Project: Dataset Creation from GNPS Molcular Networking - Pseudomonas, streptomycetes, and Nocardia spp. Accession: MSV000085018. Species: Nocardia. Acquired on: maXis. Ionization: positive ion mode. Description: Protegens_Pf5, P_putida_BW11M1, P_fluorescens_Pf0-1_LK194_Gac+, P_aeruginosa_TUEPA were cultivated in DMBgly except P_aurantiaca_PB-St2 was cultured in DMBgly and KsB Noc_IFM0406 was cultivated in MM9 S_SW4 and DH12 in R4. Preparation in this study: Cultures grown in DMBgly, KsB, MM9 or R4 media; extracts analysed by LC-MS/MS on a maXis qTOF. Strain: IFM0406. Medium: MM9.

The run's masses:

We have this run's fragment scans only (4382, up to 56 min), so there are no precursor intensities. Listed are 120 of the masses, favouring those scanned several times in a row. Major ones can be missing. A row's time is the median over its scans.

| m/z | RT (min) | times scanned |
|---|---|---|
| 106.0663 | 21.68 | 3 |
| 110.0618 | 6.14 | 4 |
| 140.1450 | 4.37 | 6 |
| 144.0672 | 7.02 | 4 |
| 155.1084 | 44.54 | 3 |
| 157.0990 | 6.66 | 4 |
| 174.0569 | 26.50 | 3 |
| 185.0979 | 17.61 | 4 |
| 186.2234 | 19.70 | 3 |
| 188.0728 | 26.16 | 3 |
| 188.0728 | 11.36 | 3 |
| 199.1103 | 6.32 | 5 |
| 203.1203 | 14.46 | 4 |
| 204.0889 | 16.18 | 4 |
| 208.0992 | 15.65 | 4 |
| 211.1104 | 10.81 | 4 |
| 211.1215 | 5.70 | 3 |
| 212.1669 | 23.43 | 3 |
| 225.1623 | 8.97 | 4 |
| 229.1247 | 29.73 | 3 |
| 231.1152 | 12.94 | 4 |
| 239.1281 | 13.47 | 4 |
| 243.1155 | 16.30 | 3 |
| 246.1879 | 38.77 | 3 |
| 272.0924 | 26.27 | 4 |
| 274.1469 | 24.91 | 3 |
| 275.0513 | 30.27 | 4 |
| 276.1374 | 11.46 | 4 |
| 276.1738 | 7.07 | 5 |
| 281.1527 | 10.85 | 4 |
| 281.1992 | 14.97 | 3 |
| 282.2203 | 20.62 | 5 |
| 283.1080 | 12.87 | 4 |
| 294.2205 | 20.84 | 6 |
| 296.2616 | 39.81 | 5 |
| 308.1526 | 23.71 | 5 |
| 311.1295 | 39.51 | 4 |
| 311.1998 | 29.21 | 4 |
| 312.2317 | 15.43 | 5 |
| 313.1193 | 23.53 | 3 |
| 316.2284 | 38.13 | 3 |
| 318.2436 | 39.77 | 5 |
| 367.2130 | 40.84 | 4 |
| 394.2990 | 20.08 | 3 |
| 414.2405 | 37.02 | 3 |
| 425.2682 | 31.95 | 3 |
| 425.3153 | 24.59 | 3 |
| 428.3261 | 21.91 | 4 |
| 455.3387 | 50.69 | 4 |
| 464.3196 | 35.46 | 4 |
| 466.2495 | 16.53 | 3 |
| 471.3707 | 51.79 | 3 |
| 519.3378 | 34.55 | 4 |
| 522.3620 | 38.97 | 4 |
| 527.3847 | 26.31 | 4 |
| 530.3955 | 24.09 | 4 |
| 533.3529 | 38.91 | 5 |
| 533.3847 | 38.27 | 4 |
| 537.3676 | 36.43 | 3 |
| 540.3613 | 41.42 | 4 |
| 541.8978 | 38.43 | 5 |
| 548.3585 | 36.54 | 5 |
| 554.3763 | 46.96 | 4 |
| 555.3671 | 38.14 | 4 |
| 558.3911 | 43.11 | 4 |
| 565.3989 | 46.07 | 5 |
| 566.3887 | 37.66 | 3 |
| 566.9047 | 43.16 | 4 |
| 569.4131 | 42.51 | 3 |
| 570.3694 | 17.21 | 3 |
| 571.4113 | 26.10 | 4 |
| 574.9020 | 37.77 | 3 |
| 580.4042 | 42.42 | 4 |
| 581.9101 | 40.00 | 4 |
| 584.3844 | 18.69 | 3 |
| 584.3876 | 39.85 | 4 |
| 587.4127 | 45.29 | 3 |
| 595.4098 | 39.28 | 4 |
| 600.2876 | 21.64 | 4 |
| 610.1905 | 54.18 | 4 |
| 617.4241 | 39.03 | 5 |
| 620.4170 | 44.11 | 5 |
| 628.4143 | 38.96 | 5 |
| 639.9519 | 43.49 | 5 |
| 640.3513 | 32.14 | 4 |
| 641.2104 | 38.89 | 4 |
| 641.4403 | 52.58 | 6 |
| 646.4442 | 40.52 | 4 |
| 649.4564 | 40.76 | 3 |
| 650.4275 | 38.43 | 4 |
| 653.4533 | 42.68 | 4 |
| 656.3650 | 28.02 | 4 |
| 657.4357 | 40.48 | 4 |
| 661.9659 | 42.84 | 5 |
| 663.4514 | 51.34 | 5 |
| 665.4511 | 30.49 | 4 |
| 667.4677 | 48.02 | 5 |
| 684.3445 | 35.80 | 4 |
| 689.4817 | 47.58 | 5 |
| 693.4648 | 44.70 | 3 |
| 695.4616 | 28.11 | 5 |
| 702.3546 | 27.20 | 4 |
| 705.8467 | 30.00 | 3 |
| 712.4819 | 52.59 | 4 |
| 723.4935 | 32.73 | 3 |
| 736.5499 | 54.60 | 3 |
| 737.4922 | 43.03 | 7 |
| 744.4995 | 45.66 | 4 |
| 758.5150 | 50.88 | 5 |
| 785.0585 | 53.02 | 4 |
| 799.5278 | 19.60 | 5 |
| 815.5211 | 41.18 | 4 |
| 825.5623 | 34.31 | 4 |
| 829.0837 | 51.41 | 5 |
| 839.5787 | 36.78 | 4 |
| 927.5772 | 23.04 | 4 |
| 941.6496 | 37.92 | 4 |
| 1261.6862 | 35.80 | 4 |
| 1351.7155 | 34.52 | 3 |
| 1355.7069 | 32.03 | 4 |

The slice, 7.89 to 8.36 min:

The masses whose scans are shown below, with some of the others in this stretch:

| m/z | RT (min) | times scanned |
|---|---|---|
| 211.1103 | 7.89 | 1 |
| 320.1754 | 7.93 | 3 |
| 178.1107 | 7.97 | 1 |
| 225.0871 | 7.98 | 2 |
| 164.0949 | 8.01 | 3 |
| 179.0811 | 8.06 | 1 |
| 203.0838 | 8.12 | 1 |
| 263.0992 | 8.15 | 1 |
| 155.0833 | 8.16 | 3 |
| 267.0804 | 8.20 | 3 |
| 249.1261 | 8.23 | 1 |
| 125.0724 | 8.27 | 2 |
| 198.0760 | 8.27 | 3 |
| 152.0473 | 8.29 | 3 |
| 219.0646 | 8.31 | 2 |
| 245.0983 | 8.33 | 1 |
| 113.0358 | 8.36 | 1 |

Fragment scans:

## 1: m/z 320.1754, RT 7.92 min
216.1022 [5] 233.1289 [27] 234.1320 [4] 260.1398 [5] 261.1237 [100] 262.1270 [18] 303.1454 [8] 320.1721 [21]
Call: Tentatively N=C(N)NCCCC1NC(=O)C(Cc2ccc(O)cc2)NC1=O or a related isomer (C15H21N5O3, [M+H]+). Class: Carboxylic acids and derivatives.
Peak formulas, by exact mass: m/z 216.1022 C13H14NO2+ loss of C2H8N4O | m/z 233.1289 C13H17N2O2+ loss of C2H5N3O | m/z 260.1398 C14H18N3O2+ loss of CH4N2O | m/z 261.1237 C14H17N2O3+ loss of CH5N3 | m/z 303.1454 C15H19N4O3+ loss of NH3 | m/z 320.1721 C15H22N5O3+ precursor

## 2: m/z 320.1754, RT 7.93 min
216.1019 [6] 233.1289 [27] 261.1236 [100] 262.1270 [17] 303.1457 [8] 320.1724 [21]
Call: Tentatively N=C(N)NCCCC1NC(=O)C(Cc2ccc(O)cc2)NC1=O or a related isomer (C15H21N5O3, [M+H]+). Class: Carboxylic acids and derivatives.
Peak formulas, by exact mass: m/z 216.1019 C13H14NO2+ loss of C2H8N4O | m/z 233.1289 C13H17N2O2+ loss of C2H5N3O | m/z 261.1236 C14H17N2O3+ loss of CH5N3 | m/z 303.1457 C15H19N4O3+ loss of NH3 | m/z 320.1724 C15H22N5O3+ precursor

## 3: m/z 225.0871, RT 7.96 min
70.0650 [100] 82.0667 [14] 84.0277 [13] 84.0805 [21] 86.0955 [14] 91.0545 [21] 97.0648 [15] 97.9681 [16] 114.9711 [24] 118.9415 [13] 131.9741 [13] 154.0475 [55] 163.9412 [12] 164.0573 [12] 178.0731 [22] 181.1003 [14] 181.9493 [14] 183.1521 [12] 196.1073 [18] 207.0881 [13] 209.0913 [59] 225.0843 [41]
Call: Fragments with one fitting formula: 91.0545 C7H7+, 84.0805 C5H10N+, 70.0650 C4H8N+. No formula scored well. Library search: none.

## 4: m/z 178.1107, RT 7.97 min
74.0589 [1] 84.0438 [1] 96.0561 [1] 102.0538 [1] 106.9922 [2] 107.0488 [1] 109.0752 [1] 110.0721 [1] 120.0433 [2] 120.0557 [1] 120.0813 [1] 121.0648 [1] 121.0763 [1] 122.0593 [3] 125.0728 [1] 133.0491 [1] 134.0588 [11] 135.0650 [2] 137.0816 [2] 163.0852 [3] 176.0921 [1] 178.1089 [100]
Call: Likely formula C8H11N5 ([M+H]+, ion C8H12N5+). Class: Imidazopyrimidines.
Possible structures for C8H11N5 [M+H]+ (probability): 26% N,N,9-trimethylpurin-6-amine, CN(C)c1ncnc2c1ncn2C | 10% N,N,8-trimethyl-7H-purin-6-amine, Cc1nc2ncnc(N(C)C)c2[nH]1 | 8% N,N,2-trimethyl-7H-purin-6-amine, Cc1nc(N(C)C)c2[nH]cnc2n1 | 3% N,N,7-trimethylpurin-6-amine, CN(C)c1ncnc2ncn(C)c12 (in silico) | 53% not listed
Peak formulas, by exact mass: m/z 96.0561 C4H6N3+ loss of C4H6N2 | m/z 109.0752 C6H9N2+ loss of C2H3N3 | m/z 110.0721 C5H8N3+ loss of C3H4N2 | m/z 120.0433 C5H4N4+• | m/z 120.0557 C6H6N3+ loss of C2H6N2 | m/z 121.0763 C7H9N2+ loss of CH3N3 | m/z 122.0593 C5H6N4+• | m/z 134.0588 C6H6N4+• | m/z 137.0816 C6H9N4+ loss of C2H3N | m/z 163.0852 C7H9N5+• | m/z 178.1089 C8H12N5+ precursor

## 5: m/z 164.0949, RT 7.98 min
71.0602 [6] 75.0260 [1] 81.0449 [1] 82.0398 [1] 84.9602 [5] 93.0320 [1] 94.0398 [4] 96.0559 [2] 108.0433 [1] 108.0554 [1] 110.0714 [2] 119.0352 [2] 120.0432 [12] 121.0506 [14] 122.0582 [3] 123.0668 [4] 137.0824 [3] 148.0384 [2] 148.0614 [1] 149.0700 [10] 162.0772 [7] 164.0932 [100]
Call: C7H9N5, [M+H]+: 6-dimethylaminopurine or an isomer (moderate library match). CN(C)c1ncnc2nc[nH]c12. Compound class: Organoheterocyclic compounds / Imidazopyrimidines.
Peak formulas, by exact mass: m/z 71.0602 C3H7N2+ loss of C4H3N3 | m/z 94.0398 C4H4N3+ loss of C3H6N2 | m/z 96.0559 C4H6N3+ loss of C3H4N2 | m/z 120.0432 C5H4N4+• | m/z 121.0506 C5H5N4+ loss of C2H5N | m/z 122.0582 C5H6N4+• | m/z 123.0668 C5H7N4+ loss of C2H3N | m/z 149.0700 C6H7N5+• | m/z 164.0932 C7H10N5+ precursor

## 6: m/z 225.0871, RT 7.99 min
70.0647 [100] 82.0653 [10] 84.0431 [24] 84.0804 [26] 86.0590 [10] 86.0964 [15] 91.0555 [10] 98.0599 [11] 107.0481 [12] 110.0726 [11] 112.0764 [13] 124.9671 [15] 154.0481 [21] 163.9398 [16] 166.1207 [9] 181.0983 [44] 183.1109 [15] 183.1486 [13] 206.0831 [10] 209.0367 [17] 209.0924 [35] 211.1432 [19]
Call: Best ion formula, uncertain: C8H14N2NaO4+. The call may need more than this one scan.
Possible structures for C8H14N2O4 [M+Na]+ (probability): 30% Hydroxyprolyl-Alanine, CC(NC(=O)C1CC(O)CN1)C(=O)O | 3% 2-[[(2S)-2-acetamidopropanoyl]amino]propanoic acid, CC(=O)NC(C)C(=O)NC(C)C(=O)O | 67% not listed
Peak formulas, by exact mass: m/z 70.0647 C4H8N+ loss of C4H6NNaO4 | m/z 82.0653 C5H8N+ loss of C3H6NNaO4 | m/z 84.0431 C2H7NNaO+ loss of C6H7NO3 | m/z 84.0804 C5H10N+ loss of C3H4NNaO4 | m/z 86.0590 C4H8NO+ loss of C4H6NNaO3 | m/z 86.0964 C5H12N+ loss of C3H2NNaO4 | m/z 98.0599 C5H8NO+ loss of C3H6NNaO3 | m/z 107.0481 C7H7O+ | m/z 112.0764 C6H10NO+ loss of C2H4NNaO3 | m/z 154.0481 C5H9NNaO3+ loss of C3H5NO

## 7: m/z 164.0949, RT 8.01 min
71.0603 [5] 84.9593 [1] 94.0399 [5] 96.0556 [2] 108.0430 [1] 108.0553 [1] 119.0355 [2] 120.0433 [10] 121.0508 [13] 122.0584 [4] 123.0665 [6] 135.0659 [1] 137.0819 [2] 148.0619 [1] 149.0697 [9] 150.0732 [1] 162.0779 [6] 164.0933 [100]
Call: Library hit: 6-dimethylaminopurine; C7H9N5; [M+H]+; CN(C)c1ncnc2nc[nH]c12. Compound class: Imidazopyrimidines.
Peak formulas, by exact mass: m/z 71.0603 C3H7N2+ loss of C4H3N3 | m/z 94.0399 C4H4N3+ loss of C3H6N2 | m/z 96.0556 C4H6N3+ loss of C3H4N2 | m/z 120.0433 C5H4N4+• | m/z 121.0508 C5H5N4+ loss of C2H5N | m/z 122.0584 C5H6N4+• | m/z 123.0665 C5H7N4+ loss of C2H3N | m/z 149.0697 C6H7N5+• | m/z 164.0933 C7H10N5+ precursor

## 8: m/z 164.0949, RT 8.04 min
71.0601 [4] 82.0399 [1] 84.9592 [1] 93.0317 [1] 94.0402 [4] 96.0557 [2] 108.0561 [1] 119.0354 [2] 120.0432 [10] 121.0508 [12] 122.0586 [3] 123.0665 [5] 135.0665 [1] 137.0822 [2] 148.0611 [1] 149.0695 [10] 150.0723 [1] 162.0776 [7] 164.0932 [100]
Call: Putatively 6-dimethylaminopurine (C7H9N5, [M+H]+): [nH]1cnc2ncnc(N(C)C)c12. Class: Organoheterocyclic compounds / Imidazopyrimidines.
Peak formulas, by exact mass: m/z 71.0601 C3H7N2+ loss of C4H3N3 | m/z 94.0402 C4H4N3+ loss of C3H6N2 | m/z 96.0557 C4H6N3+ loss of C3H4N2 | m/z 120.0432 C5H4N4+• | m/z 121.0508 C5H5N4+ loss of C2H5N | m/z 122.0586 C5H6N4+• | m/z 123.0665 C5H7N4+ loss of C2H3N | m/z 149.0695 C6H7N5+• | m/z 164.0932 C7H10N5+ precursor

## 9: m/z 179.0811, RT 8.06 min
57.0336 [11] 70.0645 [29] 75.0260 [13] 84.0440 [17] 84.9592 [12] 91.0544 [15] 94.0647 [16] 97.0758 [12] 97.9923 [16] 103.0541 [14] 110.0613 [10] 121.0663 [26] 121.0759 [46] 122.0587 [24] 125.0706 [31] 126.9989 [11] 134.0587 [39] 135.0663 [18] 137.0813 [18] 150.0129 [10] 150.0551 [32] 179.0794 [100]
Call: Losses from the precursor: CH3NO to 134.0587. Fragments with one fitting formula: 121.0759 C7H9N2+, 103.0541 C8H7+, 97.0758 C5H9N2+, 94.0647 C6H8N+, 91.0544 C7H7+, 84.0440 C4H6NO+, 70.0645 C4H8N+, 57.0336 C3H5O+. No formula scored well. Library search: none.

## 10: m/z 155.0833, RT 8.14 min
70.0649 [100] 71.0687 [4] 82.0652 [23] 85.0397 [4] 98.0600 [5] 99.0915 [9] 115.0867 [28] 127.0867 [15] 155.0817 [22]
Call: Likely Cyclo-prolylglycine, O=C1NCC(=O)N2CCCC12 or a close isomer (C7H10N2O2, [M+H]+). Class: Carboxylic acids and derivatives.
Peak formulas, by exact mass: m/z 70.0649 C4H8N+ loss of C3H3NO2 | m/z 82.0652 C5H8N+ loss of C2H3NO2 | m/z 85.0397 C3H5N2O+ loss of C4H6O | m/z 98.0600 C5H8NO+ loss of C2H3NO | m/z 99.0915 C5H11N2+ loss of C2O2 | m/z 127.0867 C6H11N2O+ loss of CO | m/z 155.0817 C7H11N2O2+ precursor

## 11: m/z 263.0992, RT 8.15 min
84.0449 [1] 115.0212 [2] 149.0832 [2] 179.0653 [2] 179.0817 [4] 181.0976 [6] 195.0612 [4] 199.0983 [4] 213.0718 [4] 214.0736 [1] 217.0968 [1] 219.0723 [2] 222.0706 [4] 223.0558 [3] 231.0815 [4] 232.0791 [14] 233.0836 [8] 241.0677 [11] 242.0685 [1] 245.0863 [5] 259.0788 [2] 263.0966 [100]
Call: Best ion formula, uncertain: C12H15N4OS+.

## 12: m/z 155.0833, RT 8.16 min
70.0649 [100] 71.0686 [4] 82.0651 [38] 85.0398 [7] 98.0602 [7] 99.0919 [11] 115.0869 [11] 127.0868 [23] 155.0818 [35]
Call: Likely Cyclo-prolylglycine, O=C1NCC(=O)N2CCCC12 or a close isomer (C7H10N2O2, [M+H]+). Class: Carboxylic acids and derivatives.
Peak formulas, by exact mass: m/z 70.0649 C4H8N+ loss of C3H3NO2 | m/z 82.0651 C5H8N+ loss of C2H3NO2 | m/z 85.0398 C3H5N2O+ loss of C4H6O | m/z 98.0602 C5H8NO+ loss of C2H3NO | m/z 99.0919 C5H11N2+ loss of C2O2 | m/z 127.0868 C6H11N2O+ loss of CO | m/z 155.0818 C7H11N2O2+ precursor

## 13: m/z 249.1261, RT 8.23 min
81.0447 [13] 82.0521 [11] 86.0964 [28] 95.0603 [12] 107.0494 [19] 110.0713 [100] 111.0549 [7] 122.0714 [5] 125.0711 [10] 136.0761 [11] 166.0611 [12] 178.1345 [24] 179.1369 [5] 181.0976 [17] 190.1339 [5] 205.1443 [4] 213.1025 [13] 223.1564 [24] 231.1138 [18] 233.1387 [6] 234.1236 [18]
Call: Best ion formula, uncertain: C13H17N2O3+.

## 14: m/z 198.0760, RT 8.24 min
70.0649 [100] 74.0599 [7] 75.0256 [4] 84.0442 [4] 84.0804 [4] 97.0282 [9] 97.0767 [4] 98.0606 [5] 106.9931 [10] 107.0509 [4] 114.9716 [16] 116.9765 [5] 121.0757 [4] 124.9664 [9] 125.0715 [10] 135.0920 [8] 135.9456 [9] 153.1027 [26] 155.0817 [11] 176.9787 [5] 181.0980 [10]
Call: Fragments with one fitting formula: 125.0715 C6H9N2O+, 74.0599 C3H8NO+, 70.0649 C4H8N+. No formula scored well. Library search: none.

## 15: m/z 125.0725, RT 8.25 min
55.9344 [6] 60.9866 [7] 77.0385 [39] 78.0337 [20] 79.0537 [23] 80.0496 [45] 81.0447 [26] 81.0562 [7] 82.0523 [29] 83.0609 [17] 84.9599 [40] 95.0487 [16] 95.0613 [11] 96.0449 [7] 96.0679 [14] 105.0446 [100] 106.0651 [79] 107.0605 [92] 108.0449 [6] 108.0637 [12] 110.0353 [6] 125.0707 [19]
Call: Likely formula C6H8N2O ([M+H]+, ion C6H9N2O+).

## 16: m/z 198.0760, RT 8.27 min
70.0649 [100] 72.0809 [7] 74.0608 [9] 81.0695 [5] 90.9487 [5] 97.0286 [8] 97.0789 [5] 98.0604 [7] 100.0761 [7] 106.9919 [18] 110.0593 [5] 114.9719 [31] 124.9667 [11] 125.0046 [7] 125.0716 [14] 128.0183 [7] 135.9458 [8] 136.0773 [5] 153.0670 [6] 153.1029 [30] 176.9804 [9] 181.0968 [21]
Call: Fragments with one fitting formula: 125.0716 C6H9N2O+, 81.0695 C6H9+, 74.0608 C3H8NO+, 72.0809 C4H10N+, 70.0649 C4H8N+. No formula scored well. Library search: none.

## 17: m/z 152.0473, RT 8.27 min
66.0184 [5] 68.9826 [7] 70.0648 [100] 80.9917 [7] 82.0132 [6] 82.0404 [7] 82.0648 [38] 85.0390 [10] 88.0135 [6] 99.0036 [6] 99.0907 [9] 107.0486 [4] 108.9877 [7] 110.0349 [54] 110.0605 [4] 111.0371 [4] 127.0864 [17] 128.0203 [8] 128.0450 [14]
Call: Best ion formula, uncertain: C6H6N3O2+. Much of the strong signal is not assigned to this ion.

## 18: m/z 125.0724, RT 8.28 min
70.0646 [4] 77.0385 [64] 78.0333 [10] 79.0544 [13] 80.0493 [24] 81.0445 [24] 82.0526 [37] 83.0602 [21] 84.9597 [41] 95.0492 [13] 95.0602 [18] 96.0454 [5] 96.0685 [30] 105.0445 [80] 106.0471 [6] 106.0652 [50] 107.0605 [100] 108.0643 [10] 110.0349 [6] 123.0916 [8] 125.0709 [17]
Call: Ion formula C6H9N2O+; adduct and structure open.

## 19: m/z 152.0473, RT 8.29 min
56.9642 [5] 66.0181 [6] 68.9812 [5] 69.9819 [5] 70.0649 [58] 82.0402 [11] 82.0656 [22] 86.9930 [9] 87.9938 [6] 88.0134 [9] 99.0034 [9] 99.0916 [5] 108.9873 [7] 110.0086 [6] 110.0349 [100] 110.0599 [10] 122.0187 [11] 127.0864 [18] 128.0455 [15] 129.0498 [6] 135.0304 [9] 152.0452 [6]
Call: Best ion formula, uncertain: C6H6N3O2+.

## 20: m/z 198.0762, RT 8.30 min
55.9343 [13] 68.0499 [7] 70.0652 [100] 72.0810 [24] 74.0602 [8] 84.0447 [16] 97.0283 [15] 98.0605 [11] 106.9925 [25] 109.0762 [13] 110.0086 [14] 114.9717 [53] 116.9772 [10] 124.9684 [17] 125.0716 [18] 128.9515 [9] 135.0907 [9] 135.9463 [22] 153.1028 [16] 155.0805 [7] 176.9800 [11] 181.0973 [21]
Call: Fragments with one fitting formula: 125.0716 C6H9N2O+, 84.0447 C4H6NO+, 74.0602 C3H8NO+, 72.0810 C4H10N+, 70.0652 C4H8N+, 68.0499 C4H6N+. No formula scored well. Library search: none.

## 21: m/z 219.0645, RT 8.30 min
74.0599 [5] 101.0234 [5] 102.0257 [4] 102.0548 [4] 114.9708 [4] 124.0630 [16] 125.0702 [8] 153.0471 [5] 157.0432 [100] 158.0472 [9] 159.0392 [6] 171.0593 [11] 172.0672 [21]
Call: Losses from the precursor: CH4S to 171.0593. Fragments with one fitting formula: 74.0599 C3H8NO+. Candidate ion formulas, none certain: C8H15N2OS2+ 0.22. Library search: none.

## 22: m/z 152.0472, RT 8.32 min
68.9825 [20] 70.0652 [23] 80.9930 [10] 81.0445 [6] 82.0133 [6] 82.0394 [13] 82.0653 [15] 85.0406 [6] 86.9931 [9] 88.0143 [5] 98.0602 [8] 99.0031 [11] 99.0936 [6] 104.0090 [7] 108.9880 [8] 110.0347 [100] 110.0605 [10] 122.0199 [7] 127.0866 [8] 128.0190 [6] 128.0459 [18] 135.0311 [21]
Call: Best ion formula, uncertain: C6H6N3O2+.
Peak formulas, by exact mass: m/z 81.0445 C4H5N2+ loss of C2HNO2 | m/z 82.0394 C3H4N3+ loss of C3H2O2 | m/z 85.0406 C3H5N2O+ loss of C3HNO | m/z 110.0347 C4H4N3O+ loss of C2H2O

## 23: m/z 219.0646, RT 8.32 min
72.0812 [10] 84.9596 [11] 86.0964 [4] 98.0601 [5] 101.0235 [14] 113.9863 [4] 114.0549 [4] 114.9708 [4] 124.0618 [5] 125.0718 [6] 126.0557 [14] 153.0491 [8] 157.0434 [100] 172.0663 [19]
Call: Fragments with one fitting formula: 126.0557 C6H8NO2+, 125.0718 C6H9N2O+, 101.0235 C4H5O3+, 72.0812 C4H10N+. No formula scored well. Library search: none.

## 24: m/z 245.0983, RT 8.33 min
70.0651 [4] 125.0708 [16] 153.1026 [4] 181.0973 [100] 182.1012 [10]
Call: Likely formula C10H16N2O3S ([M+H]+, ion C10H17N2O3S+). Class: Carboxylic acids and derivatives.
Possible structures for C10H16N2O3S [M+H]+ (probability): 37% Cyclo(L-Pro-OMet), C[S+]([O-])CCC1NC(=O)C2CCCN2C1=O | 63% not listed
Peak formulas, by exact mass: m/z 70.0651 C4H8N+ loss of C6H9NO3S | m/z 125.0708 C6H9N2O+ loss of C4H8O2S | m/z 153.1026 C8H13N2O+ loss of C2H4O2S | m/z 181.0973 C9H13N2O2+ loss of CH4OS

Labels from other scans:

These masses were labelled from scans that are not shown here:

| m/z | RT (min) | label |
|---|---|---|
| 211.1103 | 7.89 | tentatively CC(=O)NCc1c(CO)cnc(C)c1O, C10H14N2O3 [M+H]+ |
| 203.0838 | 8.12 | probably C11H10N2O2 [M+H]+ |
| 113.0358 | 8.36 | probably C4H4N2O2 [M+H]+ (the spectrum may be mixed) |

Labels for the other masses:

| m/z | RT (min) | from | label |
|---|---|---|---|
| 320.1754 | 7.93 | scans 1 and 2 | tentatively N=C(N)NCCCC1NC(=O)C(Cc2ccc(O)cc2)NC1=O or an isomer, C15H21N5O3 [M+H]+ |
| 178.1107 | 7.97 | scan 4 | probably C8H11N5 [M+H]+ |
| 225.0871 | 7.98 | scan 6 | tentatively C8H14N2NaO4+ |
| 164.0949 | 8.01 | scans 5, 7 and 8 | putatively 6-dimethylaminopurine, C7H9N5 [M+H]+ |
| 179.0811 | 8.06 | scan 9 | unassigned |
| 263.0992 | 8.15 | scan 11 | tentatively C12H15N4OS+ |
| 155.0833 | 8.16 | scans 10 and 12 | likely Cyclo-prolylglycine or an isomer, C7H10N2O2 [M+H]+ |
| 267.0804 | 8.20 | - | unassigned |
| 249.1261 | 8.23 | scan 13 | tentatively C13H17N2O3+ |
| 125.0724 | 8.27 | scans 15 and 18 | probably C6H8N2O [M+H]+ |
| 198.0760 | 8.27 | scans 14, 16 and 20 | unassigned |
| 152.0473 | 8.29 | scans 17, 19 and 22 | tentatively C6H6N3O2+ (the spectrum may be mixed) |
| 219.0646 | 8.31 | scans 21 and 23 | unassigned |
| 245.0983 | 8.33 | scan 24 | probably C10H16N2O3S [M+H]+ |